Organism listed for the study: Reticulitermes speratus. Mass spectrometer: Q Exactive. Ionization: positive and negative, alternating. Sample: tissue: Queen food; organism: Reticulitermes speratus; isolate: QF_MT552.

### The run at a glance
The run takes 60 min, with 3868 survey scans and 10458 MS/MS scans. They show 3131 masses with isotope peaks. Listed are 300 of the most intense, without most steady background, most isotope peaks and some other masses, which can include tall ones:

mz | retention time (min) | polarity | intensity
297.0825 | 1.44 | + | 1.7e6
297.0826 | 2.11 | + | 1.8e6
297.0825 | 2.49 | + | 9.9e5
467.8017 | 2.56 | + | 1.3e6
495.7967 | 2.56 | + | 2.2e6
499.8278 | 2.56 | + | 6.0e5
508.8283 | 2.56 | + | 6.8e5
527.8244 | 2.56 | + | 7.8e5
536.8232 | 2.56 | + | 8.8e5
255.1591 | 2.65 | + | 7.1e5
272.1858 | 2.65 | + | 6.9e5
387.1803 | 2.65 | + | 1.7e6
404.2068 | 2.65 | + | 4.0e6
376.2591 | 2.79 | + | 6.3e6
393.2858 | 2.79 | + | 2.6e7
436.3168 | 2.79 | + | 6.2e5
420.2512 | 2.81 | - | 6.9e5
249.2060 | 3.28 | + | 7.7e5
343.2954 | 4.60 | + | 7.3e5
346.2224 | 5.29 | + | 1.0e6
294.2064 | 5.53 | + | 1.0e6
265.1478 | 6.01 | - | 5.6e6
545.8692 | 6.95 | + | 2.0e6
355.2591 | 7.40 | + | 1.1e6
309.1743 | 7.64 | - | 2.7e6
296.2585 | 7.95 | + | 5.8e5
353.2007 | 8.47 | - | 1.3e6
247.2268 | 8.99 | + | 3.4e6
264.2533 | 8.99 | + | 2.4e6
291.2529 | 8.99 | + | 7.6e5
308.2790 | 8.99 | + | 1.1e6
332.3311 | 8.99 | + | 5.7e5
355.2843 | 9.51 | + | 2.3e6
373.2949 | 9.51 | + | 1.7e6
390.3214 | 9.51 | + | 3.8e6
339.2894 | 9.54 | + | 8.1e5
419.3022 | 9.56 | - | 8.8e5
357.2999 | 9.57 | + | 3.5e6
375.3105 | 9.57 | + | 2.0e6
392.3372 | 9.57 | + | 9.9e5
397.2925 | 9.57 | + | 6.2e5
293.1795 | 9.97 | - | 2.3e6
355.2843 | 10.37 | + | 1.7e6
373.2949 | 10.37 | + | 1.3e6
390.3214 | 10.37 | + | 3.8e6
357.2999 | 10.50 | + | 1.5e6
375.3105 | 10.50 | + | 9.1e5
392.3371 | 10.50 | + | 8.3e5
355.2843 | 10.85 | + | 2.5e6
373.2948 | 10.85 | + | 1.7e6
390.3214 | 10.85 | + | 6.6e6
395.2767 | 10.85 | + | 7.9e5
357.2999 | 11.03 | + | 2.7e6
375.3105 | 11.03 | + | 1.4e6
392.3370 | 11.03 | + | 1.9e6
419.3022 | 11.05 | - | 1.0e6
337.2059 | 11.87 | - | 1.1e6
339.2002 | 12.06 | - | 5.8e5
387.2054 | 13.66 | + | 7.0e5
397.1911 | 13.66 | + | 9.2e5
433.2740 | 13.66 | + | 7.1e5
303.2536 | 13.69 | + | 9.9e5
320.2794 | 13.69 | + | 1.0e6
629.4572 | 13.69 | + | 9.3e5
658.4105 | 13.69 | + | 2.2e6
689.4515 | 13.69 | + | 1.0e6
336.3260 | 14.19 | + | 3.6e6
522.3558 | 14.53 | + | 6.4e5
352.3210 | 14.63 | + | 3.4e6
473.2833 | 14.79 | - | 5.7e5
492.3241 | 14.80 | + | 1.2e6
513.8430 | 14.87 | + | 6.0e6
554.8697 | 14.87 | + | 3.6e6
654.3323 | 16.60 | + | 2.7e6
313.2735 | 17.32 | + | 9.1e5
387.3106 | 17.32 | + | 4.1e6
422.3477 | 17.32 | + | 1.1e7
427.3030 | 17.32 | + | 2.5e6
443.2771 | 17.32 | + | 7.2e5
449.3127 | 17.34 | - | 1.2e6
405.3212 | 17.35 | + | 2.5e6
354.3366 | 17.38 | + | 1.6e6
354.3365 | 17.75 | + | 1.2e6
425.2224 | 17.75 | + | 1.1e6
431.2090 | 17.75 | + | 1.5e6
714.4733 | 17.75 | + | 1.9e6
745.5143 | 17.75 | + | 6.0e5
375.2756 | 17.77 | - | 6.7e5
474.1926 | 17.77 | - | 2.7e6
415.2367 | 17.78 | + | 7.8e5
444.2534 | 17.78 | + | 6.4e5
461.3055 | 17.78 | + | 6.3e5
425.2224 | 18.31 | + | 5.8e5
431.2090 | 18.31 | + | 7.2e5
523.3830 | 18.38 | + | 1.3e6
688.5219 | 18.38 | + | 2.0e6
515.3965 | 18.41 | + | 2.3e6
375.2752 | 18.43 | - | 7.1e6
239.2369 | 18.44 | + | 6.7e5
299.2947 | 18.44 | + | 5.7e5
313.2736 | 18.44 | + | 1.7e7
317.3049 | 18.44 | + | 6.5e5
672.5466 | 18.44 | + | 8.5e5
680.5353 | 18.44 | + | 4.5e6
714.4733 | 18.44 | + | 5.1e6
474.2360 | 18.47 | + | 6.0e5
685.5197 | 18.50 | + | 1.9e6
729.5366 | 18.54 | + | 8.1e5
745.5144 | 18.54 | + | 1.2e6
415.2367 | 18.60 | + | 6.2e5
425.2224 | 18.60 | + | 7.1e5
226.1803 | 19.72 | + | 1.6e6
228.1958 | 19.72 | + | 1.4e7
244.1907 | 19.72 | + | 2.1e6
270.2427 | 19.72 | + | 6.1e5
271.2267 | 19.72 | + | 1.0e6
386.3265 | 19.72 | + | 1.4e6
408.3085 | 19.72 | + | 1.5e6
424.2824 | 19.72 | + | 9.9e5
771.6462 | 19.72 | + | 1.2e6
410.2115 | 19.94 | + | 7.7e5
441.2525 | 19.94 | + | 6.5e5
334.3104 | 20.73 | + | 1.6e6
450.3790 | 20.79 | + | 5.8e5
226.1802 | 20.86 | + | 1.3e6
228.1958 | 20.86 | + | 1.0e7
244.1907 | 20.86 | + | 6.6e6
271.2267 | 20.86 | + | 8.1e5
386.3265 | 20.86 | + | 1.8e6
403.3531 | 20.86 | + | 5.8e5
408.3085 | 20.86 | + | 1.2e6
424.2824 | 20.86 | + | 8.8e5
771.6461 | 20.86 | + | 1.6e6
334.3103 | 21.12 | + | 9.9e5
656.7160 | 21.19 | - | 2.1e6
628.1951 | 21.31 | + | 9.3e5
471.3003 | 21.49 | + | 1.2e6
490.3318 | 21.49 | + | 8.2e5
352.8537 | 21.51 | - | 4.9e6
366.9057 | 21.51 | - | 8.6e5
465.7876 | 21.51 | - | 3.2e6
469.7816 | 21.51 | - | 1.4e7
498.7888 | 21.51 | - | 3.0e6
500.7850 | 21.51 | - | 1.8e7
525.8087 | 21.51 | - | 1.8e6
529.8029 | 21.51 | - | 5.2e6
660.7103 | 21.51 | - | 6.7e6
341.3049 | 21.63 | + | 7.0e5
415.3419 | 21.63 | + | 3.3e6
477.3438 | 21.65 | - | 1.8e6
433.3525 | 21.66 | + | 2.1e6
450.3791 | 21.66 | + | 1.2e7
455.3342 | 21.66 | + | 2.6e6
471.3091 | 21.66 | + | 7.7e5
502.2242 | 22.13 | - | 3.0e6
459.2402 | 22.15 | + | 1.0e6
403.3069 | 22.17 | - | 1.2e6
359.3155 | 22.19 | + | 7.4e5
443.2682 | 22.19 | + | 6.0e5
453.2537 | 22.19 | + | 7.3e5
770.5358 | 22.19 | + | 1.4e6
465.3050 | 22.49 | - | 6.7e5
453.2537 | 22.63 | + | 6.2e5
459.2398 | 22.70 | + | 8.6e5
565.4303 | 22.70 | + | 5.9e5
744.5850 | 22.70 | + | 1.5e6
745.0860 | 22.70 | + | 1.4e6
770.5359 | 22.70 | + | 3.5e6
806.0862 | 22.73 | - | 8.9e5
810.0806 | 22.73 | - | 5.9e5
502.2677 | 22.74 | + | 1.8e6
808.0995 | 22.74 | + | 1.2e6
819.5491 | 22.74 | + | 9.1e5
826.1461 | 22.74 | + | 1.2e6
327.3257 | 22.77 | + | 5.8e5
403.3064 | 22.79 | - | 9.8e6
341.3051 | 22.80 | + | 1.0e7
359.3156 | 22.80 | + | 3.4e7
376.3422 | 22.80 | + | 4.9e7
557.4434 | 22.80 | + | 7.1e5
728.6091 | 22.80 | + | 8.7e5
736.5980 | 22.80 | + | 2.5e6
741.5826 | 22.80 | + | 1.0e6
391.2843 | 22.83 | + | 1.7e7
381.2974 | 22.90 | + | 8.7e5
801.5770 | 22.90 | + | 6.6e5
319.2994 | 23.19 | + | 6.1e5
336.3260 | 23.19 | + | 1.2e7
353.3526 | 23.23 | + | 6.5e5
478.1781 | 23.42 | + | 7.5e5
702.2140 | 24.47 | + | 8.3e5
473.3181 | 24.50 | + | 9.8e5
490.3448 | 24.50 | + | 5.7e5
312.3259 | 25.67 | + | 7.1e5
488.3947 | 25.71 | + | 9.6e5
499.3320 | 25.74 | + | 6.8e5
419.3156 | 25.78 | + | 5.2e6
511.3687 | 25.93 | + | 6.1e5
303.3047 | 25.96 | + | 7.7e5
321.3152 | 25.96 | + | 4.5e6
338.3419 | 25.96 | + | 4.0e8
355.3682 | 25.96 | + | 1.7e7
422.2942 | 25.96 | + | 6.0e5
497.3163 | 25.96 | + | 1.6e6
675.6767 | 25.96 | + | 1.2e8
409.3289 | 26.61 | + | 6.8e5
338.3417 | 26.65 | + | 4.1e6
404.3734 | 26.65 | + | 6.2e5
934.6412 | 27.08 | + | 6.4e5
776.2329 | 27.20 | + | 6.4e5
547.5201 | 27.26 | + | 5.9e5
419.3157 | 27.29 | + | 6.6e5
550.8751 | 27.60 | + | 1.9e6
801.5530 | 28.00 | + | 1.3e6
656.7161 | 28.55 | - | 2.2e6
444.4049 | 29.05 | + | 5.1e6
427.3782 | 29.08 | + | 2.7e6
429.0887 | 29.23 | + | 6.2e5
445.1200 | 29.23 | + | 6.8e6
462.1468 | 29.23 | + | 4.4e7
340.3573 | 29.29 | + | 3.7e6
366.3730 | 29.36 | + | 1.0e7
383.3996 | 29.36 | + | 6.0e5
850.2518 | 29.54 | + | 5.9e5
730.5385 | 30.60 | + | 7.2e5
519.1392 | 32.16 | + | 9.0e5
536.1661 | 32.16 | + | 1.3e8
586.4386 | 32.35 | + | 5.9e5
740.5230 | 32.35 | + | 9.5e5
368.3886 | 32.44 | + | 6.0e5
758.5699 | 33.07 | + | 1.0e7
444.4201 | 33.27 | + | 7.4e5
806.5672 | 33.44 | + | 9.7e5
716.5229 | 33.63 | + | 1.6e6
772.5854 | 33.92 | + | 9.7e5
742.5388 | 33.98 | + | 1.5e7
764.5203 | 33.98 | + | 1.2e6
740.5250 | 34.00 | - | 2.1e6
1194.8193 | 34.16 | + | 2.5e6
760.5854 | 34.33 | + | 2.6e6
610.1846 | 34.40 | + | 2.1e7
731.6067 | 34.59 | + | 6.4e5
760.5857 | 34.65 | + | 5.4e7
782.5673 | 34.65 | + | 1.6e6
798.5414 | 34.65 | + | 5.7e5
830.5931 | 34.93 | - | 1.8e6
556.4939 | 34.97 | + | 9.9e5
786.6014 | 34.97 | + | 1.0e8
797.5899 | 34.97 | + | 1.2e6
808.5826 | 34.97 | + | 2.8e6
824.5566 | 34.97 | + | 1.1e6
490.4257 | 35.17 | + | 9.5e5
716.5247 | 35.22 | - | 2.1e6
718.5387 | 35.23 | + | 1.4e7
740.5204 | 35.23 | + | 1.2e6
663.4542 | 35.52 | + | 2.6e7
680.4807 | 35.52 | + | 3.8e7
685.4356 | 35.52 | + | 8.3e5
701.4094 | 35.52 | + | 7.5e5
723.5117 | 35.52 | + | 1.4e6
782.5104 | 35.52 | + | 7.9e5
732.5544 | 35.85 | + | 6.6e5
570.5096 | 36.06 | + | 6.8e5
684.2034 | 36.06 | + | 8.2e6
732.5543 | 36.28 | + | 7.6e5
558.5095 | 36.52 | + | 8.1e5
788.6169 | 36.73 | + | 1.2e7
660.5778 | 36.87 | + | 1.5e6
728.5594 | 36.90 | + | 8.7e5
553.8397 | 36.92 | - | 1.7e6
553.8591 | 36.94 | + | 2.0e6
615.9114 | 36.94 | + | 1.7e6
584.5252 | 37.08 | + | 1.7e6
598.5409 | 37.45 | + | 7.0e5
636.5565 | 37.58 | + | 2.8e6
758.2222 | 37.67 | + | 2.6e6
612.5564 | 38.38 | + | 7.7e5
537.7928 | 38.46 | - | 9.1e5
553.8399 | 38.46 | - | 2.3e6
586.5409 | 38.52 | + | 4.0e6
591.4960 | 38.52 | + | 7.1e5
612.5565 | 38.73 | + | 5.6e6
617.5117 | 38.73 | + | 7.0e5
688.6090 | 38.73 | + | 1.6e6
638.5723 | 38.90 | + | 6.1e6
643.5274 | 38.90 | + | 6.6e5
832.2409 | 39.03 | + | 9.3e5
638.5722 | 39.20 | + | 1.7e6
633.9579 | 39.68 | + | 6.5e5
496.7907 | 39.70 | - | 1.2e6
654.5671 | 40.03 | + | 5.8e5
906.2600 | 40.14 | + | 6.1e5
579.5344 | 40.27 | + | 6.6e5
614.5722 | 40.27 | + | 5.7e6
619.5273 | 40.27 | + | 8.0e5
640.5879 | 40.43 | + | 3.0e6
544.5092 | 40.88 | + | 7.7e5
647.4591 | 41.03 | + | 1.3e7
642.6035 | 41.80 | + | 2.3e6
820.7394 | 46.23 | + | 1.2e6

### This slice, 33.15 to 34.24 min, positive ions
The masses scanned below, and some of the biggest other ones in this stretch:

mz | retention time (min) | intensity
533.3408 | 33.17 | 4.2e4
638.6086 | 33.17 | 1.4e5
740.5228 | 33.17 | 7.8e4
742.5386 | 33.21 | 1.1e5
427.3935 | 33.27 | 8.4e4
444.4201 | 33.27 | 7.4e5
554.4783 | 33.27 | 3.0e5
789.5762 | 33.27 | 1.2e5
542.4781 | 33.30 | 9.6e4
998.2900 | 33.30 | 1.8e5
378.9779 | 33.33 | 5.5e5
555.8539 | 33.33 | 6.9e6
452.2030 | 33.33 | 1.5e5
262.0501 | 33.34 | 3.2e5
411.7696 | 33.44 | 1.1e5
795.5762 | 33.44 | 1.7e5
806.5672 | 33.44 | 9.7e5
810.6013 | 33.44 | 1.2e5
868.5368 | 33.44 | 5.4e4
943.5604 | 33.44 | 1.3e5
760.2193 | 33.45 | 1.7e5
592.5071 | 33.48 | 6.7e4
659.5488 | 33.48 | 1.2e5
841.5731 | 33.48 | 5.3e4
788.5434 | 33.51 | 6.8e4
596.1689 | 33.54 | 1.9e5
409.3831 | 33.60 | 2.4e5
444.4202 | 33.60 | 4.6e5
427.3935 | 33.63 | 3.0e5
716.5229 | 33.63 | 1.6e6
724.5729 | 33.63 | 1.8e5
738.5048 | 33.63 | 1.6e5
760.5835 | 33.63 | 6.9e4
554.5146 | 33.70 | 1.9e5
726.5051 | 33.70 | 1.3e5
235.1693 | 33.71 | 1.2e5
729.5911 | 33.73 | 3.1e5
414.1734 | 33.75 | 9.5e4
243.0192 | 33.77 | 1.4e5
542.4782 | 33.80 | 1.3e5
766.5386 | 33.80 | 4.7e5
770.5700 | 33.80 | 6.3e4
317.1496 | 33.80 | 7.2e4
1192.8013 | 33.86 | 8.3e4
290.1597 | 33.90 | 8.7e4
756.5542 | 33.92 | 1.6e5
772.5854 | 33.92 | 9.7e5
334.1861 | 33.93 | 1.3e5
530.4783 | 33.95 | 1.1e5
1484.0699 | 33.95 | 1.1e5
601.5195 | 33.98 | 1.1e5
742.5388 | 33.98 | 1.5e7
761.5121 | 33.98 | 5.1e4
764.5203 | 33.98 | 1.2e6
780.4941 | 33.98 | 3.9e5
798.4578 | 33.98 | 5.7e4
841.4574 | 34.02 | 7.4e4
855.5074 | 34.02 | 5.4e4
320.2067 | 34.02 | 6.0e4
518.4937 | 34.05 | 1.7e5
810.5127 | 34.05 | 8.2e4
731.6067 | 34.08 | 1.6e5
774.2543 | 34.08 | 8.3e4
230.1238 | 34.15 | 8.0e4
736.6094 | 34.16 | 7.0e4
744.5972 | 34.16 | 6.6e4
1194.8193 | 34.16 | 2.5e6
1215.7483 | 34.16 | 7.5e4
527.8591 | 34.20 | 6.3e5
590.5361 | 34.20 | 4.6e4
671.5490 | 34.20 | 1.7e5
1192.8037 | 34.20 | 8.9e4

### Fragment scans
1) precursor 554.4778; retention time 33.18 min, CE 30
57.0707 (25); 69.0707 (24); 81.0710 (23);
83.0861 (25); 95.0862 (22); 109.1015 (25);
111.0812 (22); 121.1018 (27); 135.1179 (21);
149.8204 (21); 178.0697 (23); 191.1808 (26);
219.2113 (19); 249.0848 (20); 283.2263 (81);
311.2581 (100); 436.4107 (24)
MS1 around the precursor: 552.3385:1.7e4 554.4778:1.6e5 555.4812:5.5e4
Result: Best ion formula, uncertain: C33H64NO5+.
Fragment ions:
311.2581 = C19H35O3+
219.2113 = C16H27+
191.1808 = C14H23+
135.1179 = C10H15+
121.1018 = C9H13+
111.0812 = C7H11O+
109.1015 = C8H13+
95.0862 = C7H11+
83.0861 = C6H11+
81.0710 = C6H9+
69.0707 = C5H9+
57.0707 = C4H9+

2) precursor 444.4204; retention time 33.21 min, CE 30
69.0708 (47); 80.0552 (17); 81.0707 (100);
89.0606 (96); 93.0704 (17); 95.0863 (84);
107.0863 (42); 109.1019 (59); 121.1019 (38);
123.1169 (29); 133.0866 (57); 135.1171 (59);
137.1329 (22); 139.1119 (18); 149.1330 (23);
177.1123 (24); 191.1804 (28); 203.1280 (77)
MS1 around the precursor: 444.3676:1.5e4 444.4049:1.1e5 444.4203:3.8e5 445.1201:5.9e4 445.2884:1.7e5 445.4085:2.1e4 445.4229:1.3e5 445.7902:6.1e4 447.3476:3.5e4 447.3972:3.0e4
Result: C30H54NO+; most likely C30H50O as [M+NH4]+. No structure assigned.
Structure candidates, most likely first:
0.08 Friedelin, CC1C(=O)CCC2C1(C)CCC1C2(C)CCC2(C)C3CC(C)(C)CCC3(C)CCC12C as [M+NH4]+
0.07 CC(C)=CCCC(C)(O)C1CCC2(C)C1CCC1C3(C)CCC(N)C(C)(C)C3CCC12C as [M+H]+
0.85 other
Fragment ions:
191.1804 = C14H23+
149.1330 = C11H17+
139.1119 = C9H15O+
137.1329 = C10H17+
135.1171 = C10H15+
123.1169 = C9H15+
121.1019 = C9H13+
109.1019 = C8H13+
107.0863 = C8H11+
95.0863 = C7H11+
93.0704 = C7H9+
81.0707 = C6H9+
69.0708 = C5H9+

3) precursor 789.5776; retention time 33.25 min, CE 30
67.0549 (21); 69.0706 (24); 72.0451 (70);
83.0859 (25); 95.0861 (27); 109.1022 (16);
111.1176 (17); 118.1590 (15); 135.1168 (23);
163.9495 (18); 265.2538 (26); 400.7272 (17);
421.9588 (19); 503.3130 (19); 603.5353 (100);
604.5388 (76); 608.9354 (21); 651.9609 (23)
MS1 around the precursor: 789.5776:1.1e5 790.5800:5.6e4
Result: Unassigned.

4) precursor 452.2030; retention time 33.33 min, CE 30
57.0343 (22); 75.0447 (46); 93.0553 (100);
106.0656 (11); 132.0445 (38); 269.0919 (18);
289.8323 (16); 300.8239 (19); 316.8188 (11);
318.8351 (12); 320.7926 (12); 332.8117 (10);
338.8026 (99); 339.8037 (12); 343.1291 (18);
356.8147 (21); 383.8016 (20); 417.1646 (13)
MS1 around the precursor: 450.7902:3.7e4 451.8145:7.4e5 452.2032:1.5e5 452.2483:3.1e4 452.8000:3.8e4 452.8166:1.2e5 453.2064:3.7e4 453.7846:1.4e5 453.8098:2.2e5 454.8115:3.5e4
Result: Ion formula C21H30N3O8+; adduct and structure open. A better scan would help confirm this. The spectrum may be mixed.

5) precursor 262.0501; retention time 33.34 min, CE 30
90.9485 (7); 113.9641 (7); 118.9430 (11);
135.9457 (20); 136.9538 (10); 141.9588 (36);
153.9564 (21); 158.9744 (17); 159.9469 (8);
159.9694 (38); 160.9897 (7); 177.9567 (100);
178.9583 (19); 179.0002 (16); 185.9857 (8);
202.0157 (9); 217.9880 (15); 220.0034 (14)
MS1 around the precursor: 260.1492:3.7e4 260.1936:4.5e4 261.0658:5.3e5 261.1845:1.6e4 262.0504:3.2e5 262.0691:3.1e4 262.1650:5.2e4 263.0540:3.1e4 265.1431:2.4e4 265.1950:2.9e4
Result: Probably not a sample metabolite as such: iron adduct ion, FeC9H18O5+.

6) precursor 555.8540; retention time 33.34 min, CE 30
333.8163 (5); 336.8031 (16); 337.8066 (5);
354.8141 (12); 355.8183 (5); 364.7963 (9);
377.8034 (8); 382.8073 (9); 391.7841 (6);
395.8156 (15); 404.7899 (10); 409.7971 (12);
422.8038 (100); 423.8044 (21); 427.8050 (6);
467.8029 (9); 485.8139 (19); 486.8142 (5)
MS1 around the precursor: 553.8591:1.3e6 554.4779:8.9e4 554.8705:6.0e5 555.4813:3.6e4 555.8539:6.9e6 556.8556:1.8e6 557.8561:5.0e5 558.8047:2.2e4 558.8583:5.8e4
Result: Reads as inorganic or metal-containing ion.

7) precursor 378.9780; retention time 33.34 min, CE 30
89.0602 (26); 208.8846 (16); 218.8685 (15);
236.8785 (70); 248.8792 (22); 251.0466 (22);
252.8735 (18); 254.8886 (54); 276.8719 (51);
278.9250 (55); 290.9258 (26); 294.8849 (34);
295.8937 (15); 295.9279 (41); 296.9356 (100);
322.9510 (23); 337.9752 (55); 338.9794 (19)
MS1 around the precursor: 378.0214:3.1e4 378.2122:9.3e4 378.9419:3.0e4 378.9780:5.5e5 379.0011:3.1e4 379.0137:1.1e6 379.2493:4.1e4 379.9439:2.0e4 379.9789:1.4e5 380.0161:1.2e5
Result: Reads as inorganic or metal-containing ion. The spectrum may be mixed.

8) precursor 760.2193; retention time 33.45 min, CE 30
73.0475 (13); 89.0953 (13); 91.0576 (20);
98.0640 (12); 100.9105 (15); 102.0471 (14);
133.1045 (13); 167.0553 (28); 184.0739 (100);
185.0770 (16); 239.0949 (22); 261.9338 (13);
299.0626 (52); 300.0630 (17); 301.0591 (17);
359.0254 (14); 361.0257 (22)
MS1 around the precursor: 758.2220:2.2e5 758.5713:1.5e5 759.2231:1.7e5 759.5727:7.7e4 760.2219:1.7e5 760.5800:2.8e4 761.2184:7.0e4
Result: Reads as siloxane background ion. A better scan would help confirm this.

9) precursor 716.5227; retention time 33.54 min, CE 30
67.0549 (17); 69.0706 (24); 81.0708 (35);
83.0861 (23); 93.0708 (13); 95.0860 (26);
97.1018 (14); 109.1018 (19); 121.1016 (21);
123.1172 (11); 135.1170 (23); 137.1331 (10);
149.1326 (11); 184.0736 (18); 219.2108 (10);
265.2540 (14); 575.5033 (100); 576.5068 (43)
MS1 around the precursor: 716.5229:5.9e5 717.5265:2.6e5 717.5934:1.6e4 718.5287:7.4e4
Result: Ion formula C39H75NO8P+; adduct and structure open.
Fragment ions:
575.5033 = C37H67O4+ (C2H8NO4P lost)
265.2540 = C18H33O+
219.2108 = C16H27+
184.0736 = C5H15NO4P+
149.1326 = C11H17+
137.1331 = C10H17+
135.1170 = C10H15+
123.1172 = C9H15+
121.1016 = C9H13+
109.1018 = C8H13+
97.1018 = C7H13+
95.0860 = C7H11+
93.0708 = C7H9+
83.0861 = C6H11+
81.0708 = C6H9+
69.0706 = C5H9+
67.0549 = C5H7+

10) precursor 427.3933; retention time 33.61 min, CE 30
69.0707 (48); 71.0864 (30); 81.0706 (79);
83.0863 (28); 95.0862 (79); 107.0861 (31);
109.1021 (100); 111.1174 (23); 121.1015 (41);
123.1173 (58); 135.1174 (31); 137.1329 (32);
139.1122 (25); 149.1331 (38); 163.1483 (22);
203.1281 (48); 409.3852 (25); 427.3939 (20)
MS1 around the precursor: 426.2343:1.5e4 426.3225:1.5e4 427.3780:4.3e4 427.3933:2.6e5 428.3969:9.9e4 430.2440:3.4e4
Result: Ion formula C30H51O+; adduct and structure open.
Fragment ions:
427.3939 = C30H51O+ precursor
409.3852 = C30H49+ (H2O lost)
163.1483 = C12H19+
149.1331 = C11H17+
139.1122 = C9H15O+
137.1329 = C10H17+
135.1174 = C10H15+
123.1173 = C9H15+
121.1015 = C9H13+
111.1174 = C8H15+
109.1021 = C8H13+
107.0861 = C8H11+
95.0862 = C7H11+
83.0863 = C6H11+
81.0706 = C6H9+
71.0864 = C5H11+
69.0707 = C5H9+

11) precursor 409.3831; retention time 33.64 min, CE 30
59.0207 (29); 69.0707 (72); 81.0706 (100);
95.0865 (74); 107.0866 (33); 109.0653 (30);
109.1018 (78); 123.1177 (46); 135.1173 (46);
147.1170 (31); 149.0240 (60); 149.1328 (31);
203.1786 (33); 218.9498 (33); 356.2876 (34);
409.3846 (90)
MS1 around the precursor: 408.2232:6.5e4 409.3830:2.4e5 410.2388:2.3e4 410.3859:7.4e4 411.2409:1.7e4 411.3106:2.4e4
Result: Elutes with scan 10, and together they fit one molecule, C30H50O, as [M+H]+ there and [M+H-H2O]+ here. The ion is then C30H49+.
Fragment ions:
409.3846 = C30H49+ precursor
149.1328 = C11H17+
147.1170 = C11H15+
135.1173 = C10H15+
123.1177 = C9H15+
109.1018 = C8H13+
107.0866 = C8H11+
95.0865 = C7H11+
81.0706 = C6H9+
69.0707 = C5H9+

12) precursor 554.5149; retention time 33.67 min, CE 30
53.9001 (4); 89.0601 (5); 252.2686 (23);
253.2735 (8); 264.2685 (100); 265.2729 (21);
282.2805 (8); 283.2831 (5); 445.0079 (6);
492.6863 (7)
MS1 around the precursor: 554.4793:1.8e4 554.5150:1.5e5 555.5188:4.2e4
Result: C34H68NO4+; most likely C34H67NO4 as [M+H]+. No structure assigned.
Fragment ions:
282.2805 = C18H36NO+
264.2685 = C18H34N+
252.2686 = C17H34N+

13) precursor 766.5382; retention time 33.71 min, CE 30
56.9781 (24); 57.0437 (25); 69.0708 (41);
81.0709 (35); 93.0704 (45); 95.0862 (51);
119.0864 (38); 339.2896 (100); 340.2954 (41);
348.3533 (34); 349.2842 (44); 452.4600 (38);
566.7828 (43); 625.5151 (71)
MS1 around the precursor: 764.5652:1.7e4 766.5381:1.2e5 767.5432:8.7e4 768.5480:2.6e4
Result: [M+H]+ of PE 38:5, C43H76NO8P.
Fragment ions:
339.2896 = C21H39O3+
119.0864 = C9H11+
95.0862 = C7H11+
93.0704 = C7H9+
81.0709 = C6H9+
69.0708 = C5H9+

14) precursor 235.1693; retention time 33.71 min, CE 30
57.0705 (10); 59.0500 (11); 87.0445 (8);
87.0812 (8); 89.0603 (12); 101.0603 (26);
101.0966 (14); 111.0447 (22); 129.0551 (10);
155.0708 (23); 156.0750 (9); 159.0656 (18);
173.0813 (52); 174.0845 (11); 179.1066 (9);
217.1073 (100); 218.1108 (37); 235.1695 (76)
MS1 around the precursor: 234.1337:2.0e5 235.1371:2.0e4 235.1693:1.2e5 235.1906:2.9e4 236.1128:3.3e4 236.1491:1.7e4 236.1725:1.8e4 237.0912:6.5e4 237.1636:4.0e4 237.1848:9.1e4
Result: Best ion formula, uncertain: C15H23O2+. This spectrum alone may not be enough to confirm it. Some main peaks are unassigned, so the spectrum may be mixed.

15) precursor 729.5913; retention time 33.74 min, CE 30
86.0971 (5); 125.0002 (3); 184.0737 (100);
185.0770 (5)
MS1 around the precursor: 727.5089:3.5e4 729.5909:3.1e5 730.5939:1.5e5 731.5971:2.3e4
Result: Level 3: SM 36:2;O2 | C41H81N2O6P | [M+H]+.
Fragment ions:
184.0737 = C5H15NO4P+
86.0971 = C5H12N+

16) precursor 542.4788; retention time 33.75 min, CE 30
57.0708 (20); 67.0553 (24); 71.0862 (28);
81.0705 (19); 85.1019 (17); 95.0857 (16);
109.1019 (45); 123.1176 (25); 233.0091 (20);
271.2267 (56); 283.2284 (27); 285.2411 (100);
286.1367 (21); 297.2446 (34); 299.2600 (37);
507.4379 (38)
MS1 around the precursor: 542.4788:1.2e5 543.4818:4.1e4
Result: Best ion formula, uncertain: C32H64NO5+.
Fragment ions:
283.2284 = C17H31O3+
271.2267 = C16H31O3+
123.1176 = C9H15+
109.1019 = C8H13+
95.0857 = C7H11+
85.1019 = C6H13+
81.0705 = C6H9+
71.0862 = C5H11+
67.0553 = C5H7+
57.0708 = C4H9+

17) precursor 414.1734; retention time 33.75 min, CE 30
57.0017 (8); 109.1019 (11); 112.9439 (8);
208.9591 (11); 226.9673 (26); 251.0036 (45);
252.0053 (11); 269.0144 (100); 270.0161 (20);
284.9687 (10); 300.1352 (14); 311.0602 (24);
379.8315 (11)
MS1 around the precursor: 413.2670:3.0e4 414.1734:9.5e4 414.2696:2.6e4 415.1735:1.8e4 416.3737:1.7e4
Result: Probably not a sample metabolite as such: iron adduct ion, FeC16H38O6S+.

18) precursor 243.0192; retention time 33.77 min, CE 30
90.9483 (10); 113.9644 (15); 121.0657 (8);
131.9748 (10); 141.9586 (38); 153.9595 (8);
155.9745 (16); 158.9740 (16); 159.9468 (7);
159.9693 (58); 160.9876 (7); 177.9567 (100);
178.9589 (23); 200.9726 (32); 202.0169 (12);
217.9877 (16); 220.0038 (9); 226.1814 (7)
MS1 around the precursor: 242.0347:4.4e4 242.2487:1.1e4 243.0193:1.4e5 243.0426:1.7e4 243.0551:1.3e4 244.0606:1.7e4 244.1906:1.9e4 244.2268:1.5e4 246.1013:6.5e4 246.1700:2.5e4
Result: Reads as inorganic or metal-containing ion.

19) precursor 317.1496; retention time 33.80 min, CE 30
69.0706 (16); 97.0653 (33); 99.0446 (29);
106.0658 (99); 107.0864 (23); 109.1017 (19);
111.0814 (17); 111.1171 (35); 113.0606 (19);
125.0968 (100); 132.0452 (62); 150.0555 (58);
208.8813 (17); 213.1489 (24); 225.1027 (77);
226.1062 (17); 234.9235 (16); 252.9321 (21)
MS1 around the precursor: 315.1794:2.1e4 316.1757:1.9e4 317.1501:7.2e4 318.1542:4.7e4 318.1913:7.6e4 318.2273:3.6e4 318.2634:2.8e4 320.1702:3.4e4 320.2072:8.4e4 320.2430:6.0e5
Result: No confident match or formula.

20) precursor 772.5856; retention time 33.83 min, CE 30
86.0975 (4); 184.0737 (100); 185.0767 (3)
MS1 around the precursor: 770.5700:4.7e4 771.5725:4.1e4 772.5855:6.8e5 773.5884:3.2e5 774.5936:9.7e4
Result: C43H83NO8P+; most likely C43H82NO8P as [M+H]+. No structure assigned. Class: Glycerophospholipids.
Fragment ions:
184.0737 = C5H15NO4P+
86.0975 = C5H12N+

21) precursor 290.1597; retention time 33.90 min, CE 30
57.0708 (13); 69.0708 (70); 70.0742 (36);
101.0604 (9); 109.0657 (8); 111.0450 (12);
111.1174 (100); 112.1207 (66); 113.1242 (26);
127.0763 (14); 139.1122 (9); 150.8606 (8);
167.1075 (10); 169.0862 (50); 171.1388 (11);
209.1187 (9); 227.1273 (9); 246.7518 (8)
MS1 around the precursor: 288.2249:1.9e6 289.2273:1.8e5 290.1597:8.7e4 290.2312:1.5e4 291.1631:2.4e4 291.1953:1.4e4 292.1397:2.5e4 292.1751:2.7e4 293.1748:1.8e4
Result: Best ion formula, uncertain: C13H24NO6+.
Fragment ions:
209.1187 = C12H17O3+
171.1388 = C10H19O2+ (C3H5NO4 lost)
169.0862 = C9H13O3+ (C4H11NO3 lost)
167.1075 = C10H15O2+ (C3H9NO4 lost)
139.1122 = C9H15O+ (C4H9NO5 lost)
127.0763 = C7H11O2+ (C6H13NO4 lost)
111.1174 = C8H15+ (C5H9NO6 lost)
111.0450 = C6H7O2+ (C7H17NO4 lost)
109.0657 = C7H9O+ (C6H15NO5 lost)
101.0604 = C5H9O2+ (C8H15NO4 lost)
69.0708 = C5H9+
57.0708 = C4H9+

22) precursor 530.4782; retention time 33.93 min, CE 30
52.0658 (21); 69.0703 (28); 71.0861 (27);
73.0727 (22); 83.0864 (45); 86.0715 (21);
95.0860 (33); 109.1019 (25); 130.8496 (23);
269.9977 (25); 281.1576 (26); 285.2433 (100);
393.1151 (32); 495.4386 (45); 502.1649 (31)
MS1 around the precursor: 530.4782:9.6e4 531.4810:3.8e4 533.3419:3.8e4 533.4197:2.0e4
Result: Best ion formula, uncertain: C31H64NO5+.
Fragment ions:
285.2433 = C17H33O3+
109.1019 = C8H13+
95.0860 = C7H11+
83.0864 = C6H11+
71.0861 = C5H11+
69.0703 = C5H9+

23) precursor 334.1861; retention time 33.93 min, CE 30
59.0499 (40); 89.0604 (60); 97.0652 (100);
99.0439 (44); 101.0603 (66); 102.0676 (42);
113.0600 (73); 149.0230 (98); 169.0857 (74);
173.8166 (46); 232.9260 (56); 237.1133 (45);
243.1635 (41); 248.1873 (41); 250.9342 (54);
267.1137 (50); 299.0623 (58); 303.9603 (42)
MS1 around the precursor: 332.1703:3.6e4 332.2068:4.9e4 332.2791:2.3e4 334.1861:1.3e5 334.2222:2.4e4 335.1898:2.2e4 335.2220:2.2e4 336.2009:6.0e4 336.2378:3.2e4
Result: Best ion formula, uncertain: C15H28NO7+.
Fragment ions:
248.1873 = C12H26NO4+ (C3H2O3 lost)
237.1133 = C13H17O4+
169.0857 = C9H13O3+ (C6H15NO4 lost)
149.0230 = C8H5O3+
113.0600 = C6H9O2+
101.0603 = C5H9O2+
99.0439 = C5H7O2+
97.0652 = C6H9O+
89.0604 = C4H9O2+
59.0499 = C3H7O+

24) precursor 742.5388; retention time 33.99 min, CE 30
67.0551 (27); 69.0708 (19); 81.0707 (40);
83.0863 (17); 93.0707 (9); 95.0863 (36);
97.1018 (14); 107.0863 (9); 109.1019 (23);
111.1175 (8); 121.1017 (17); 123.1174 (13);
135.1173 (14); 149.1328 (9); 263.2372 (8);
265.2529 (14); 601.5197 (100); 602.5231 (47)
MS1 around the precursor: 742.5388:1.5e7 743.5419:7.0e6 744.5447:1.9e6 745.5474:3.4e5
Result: Lipid: PE 36:3 (C41H76NO8P, [M+H]+).
Fragment ions:
601.5197 = C39H69O4+ (C2H8NO4P lost)
265.2529 = C18H33O+
263.2372 = C18H31O+
149.1328 = C11H17+
135.1173 = C10H15+
123.1174 = C9H15+
121.1017 = C9H13+
111.1175 = C8H15+
109.1019 = C8H13+
107.0863 = C8H11+
97.1018 = C7H13+
95.0863 = C7H11+
93.0707 = C7H9+
83.0863 = C6H11+
81.0707 = C6H9+
69.0708 = C5H9+
67.0551 = C5H7+

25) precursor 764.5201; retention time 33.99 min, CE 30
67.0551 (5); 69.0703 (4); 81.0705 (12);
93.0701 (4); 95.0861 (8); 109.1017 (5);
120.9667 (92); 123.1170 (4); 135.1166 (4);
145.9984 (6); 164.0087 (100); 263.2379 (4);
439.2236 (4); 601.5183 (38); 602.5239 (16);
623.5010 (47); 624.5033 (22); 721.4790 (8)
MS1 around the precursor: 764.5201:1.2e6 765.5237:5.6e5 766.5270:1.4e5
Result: Appears at about the same time as scan 24, and the two masses fit one molecule, C41H76NO8P, as [M+H]+ there and [M+Na]+ here. So this ion is probably C41H76NNaO8P+.
Fragment ions:
721.4790 = C39H71NaO8P+ (C2H5N lost)
623.5010 = C39H68NaO4+ (C2H8NO4P lost)
601.5183 = C37H70NaO4+ (C4H6NO4P lost)
439.2236 = C21H37NaO6P+
164.0087 = C2H8NNaO4P+
145.9984 = C2H6NNaO3P+
109.1017 = C8H13+
95.0861 = C7H11+
93.0701 = C7H9+
81.0705 = C6H9+
69.0703 = C5H9+
67.0551 = C5H7+

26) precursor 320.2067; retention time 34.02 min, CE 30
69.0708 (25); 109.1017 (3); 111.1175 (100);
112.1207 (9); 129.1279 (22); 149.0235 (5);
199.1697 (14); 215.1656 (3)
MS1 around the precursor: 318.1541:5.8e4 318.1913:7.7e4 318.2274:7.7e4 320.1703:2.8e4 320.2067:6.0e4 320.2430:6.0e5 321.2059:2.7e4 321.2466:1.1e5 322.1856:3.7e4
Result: C15H30NO6+; most likely C15H26O6 as [M+NH4]+. No structure assigned. The spectrum may be mixed.
Fragment ions:
199.1697 = C12H23O2+ (C3H7NO4 lost)
149.0235 = C8H5O3+
129.1279 = C8H17O+ (C7H13NO5 lost)
111.1175 = C8H15+
69.0708 = C5H9+

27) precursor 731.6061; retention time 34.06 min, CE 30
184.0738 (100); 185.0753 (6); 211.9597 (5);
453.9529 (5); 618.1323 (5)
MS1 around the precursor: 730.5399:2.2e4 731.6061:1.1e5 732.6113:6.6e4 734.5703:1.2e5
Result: Lipid: SM 36:1;O2 (C41H83N2O6P, [M+H]+).
Fragment ions:
184.0738 = C5H15NO4P+

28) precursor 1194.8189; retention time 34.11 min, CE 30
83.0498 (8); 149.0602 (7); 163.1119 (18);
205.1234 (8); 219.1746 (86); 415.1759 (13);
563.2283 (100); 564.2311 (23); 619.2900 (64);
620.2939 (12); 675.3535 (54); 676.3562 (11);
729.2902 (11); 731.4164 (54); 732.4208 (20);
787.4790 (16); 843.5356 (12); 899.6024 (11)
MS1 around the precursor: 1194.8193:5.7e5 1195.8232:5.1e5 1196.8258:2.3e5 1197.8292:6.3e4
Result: Best ion formula, uncertain: C73H112NO12+.

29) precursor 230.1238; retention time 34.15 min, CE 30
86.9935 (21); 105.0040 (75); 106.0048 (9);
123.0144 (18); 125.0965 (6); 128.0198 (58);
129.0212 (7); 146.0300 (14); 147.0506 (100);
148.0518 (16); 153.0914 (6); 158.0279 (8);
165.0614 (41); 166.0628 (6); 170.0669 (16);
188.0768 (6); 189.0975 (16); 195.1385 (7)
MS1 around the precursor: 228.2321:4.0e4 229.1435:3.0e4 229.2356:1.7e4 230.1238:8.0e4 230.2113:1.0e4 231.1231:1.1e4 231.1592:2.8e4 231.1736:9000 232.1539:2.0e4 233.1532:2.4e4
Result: No confident match or formula.

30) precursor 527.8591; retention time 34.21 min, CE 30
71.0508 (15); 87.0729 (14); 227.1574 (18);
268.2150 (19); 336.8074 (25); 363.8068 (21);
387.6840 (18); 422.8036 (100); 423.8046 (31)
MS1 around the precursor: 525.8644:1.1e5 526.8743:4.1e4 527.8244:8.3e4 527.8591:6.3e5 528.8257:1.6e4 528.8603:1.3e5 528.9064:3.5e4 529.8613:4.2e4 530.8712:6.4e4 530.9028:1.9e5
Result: Reads as inorganic or metal-containing ion.

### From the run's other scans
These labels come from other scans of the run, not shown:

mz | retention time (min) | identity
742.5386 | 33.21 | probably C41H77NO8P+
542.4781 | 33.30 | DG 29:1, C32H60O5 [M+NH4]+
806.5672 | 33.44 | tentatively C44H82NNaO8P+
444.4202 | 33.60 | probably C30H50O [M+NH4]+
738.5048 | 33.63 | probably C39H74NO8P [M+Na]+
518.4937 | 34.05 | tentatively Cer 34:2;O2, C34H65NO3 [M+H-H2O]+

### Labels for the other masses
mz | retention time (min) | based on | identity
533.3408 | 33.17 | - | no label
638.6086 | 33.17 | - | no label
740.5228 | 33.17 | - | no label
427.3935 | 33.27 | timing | probably [M+H]+ of the molecule that gives 444.4201 (C30H50O)
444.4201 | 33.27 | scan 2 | probably C30H50O [M+NH4]+
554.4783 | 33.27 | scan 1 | tentatively C33H64NO5+
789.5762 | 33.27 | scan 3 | no label
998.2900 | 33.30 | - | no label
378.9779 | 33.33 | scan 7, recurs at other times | probably an inorganic or metal-containing ion (perhaps background, or a peak's tail)
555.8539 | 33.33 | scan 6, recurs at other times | probably an inorganic or metal-containing ion (perhaps background, or a peak's tail)
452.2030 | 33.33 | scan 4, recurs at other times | probably C21H30N3O8+ (the spectrum may be mixed) (perhaps background, or a peak's tail)
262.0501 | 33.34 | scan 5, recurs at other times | probably an iron adduct ion (perhaps background, or a peak's tail)
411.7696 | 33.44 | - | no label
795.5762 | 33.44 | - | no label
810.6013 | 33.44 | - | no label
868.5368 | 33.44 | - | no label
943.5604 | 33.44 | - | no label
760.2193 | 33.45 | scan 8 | probably a siloxane background ion
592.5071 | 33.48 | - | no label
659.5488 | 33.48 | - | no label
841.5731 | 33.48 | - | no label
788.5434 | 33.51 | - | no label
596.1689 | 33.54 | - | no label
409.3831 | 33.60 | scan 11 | tentatively C30H49+
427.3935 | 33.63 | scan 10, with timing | probably [M+H]+ of the molecule that gives 444.4202 (C30H50O)
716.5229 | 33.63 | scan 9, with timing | probably [M+H]+ of the molecule that gives 738.5048 (C39H74NO8P)
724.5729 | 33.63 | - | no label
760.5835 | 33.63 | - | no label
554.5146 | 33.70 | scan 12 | probably C34H67NO4 [M+H]+
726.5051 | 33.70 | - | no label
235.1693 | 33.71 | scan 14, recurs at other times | tentatively C15H23O2+ (the spectrum may be mixed) (perhaps background, or a peak's tail)
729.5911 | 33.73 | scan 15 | SM 36:2;O2, C41H81N2O6P [M+H]+
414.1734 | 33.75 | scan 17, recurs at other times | probably an iron adduct ion (perhaps background, or a peak's tail)
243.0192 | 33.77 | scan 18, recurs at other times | probably an inorganic or metal-containing ion (perhaps background, or a peak's tail)
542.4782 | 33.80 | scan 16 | tentatively C32H64NO5+
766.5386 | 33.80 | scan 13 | PE 38:5, C43H76NO8P [M+H]+
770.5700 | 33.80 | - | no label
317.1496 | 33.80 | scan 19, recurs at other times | no label (perhaps background, or a peak's tail)
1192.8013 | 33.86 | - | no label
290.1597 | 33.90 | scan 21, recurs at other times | tentatively C13H24NO6+ (perhaps background, or a peak's tail)
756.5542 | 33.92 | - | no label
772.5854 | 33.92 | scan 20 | probably C43H82NO8P [M+H]+
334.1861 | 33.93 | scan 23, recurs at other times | tentatively C15H28NO7+ (perhaps background, or a peak's tail)
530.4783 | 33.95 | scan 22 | tentatively C31H64NO5+
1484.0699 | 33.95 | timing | probably [2M+H]+ of the molecule that gives 742.5388 (PE 36:3)
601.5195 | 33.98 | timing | probably an in-source fragment of the molecule that gives 742.5388 (PE 36:3)
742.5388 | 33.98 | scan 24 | PE 36:3, C41H76NO8P [M+H]+
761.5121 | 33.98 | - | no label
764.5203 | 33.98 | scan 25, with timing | probably [M+Na]+ of the molecule that gives 742.5388 (PE 36:3)
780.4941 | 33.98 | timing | probably [M+K]+ of the molecule that gives 742.5388 (PE 36:3)
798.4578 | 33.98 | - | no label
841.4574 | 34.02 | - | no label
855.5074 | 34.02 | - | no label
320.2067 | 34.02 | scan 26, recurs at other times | probably C15H26O6 [M+NH4]+ (the spectrum may be mixed) (perhaps background, or a peak's tail)
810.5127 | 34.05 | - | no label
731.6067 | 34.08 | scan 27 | SM 36:1;O2, C41H83N2O6P [M+H]+
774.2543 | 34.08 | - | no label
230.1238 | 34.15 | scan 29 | no label
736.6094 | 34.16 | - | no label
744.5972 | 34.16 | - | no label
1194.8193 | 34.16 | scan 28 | tentatively C73H112NO12+
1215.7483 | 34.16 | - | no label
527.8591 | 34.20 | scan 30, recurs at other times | probably an inorganic or metal-containing ion (perhaps background, or a peak's tail)
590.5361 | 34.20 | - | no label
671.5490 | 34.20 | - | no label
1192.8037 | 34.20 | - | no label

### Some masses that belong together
- At 33.27 min, 2 masses probably come from one molecule, C30H50O: 444.4201 [M+NH4]+ and 427.3935 [M+H]+.
- At 33.60 min, 2 masses probably come from one molecule, C30H50O: 444.4202 [M+NH4]+ and 427.3935 [M+H]+.
- At 33.63 min, 2 masses probably come from one molecule, C39H74NO8P: 738.5048 [M+Na]+ and 716.5229 [M+H]+.
- At 33.98 min, 5 masses probably come from one molecule, PE 36:3 (C41H76NO8P): 742.5388 [M+H]+, 764.5203 [M+Na]+, 780.4941 [M+K]+, 1484.0699 [2M+H]+ and 601.5195 fragment.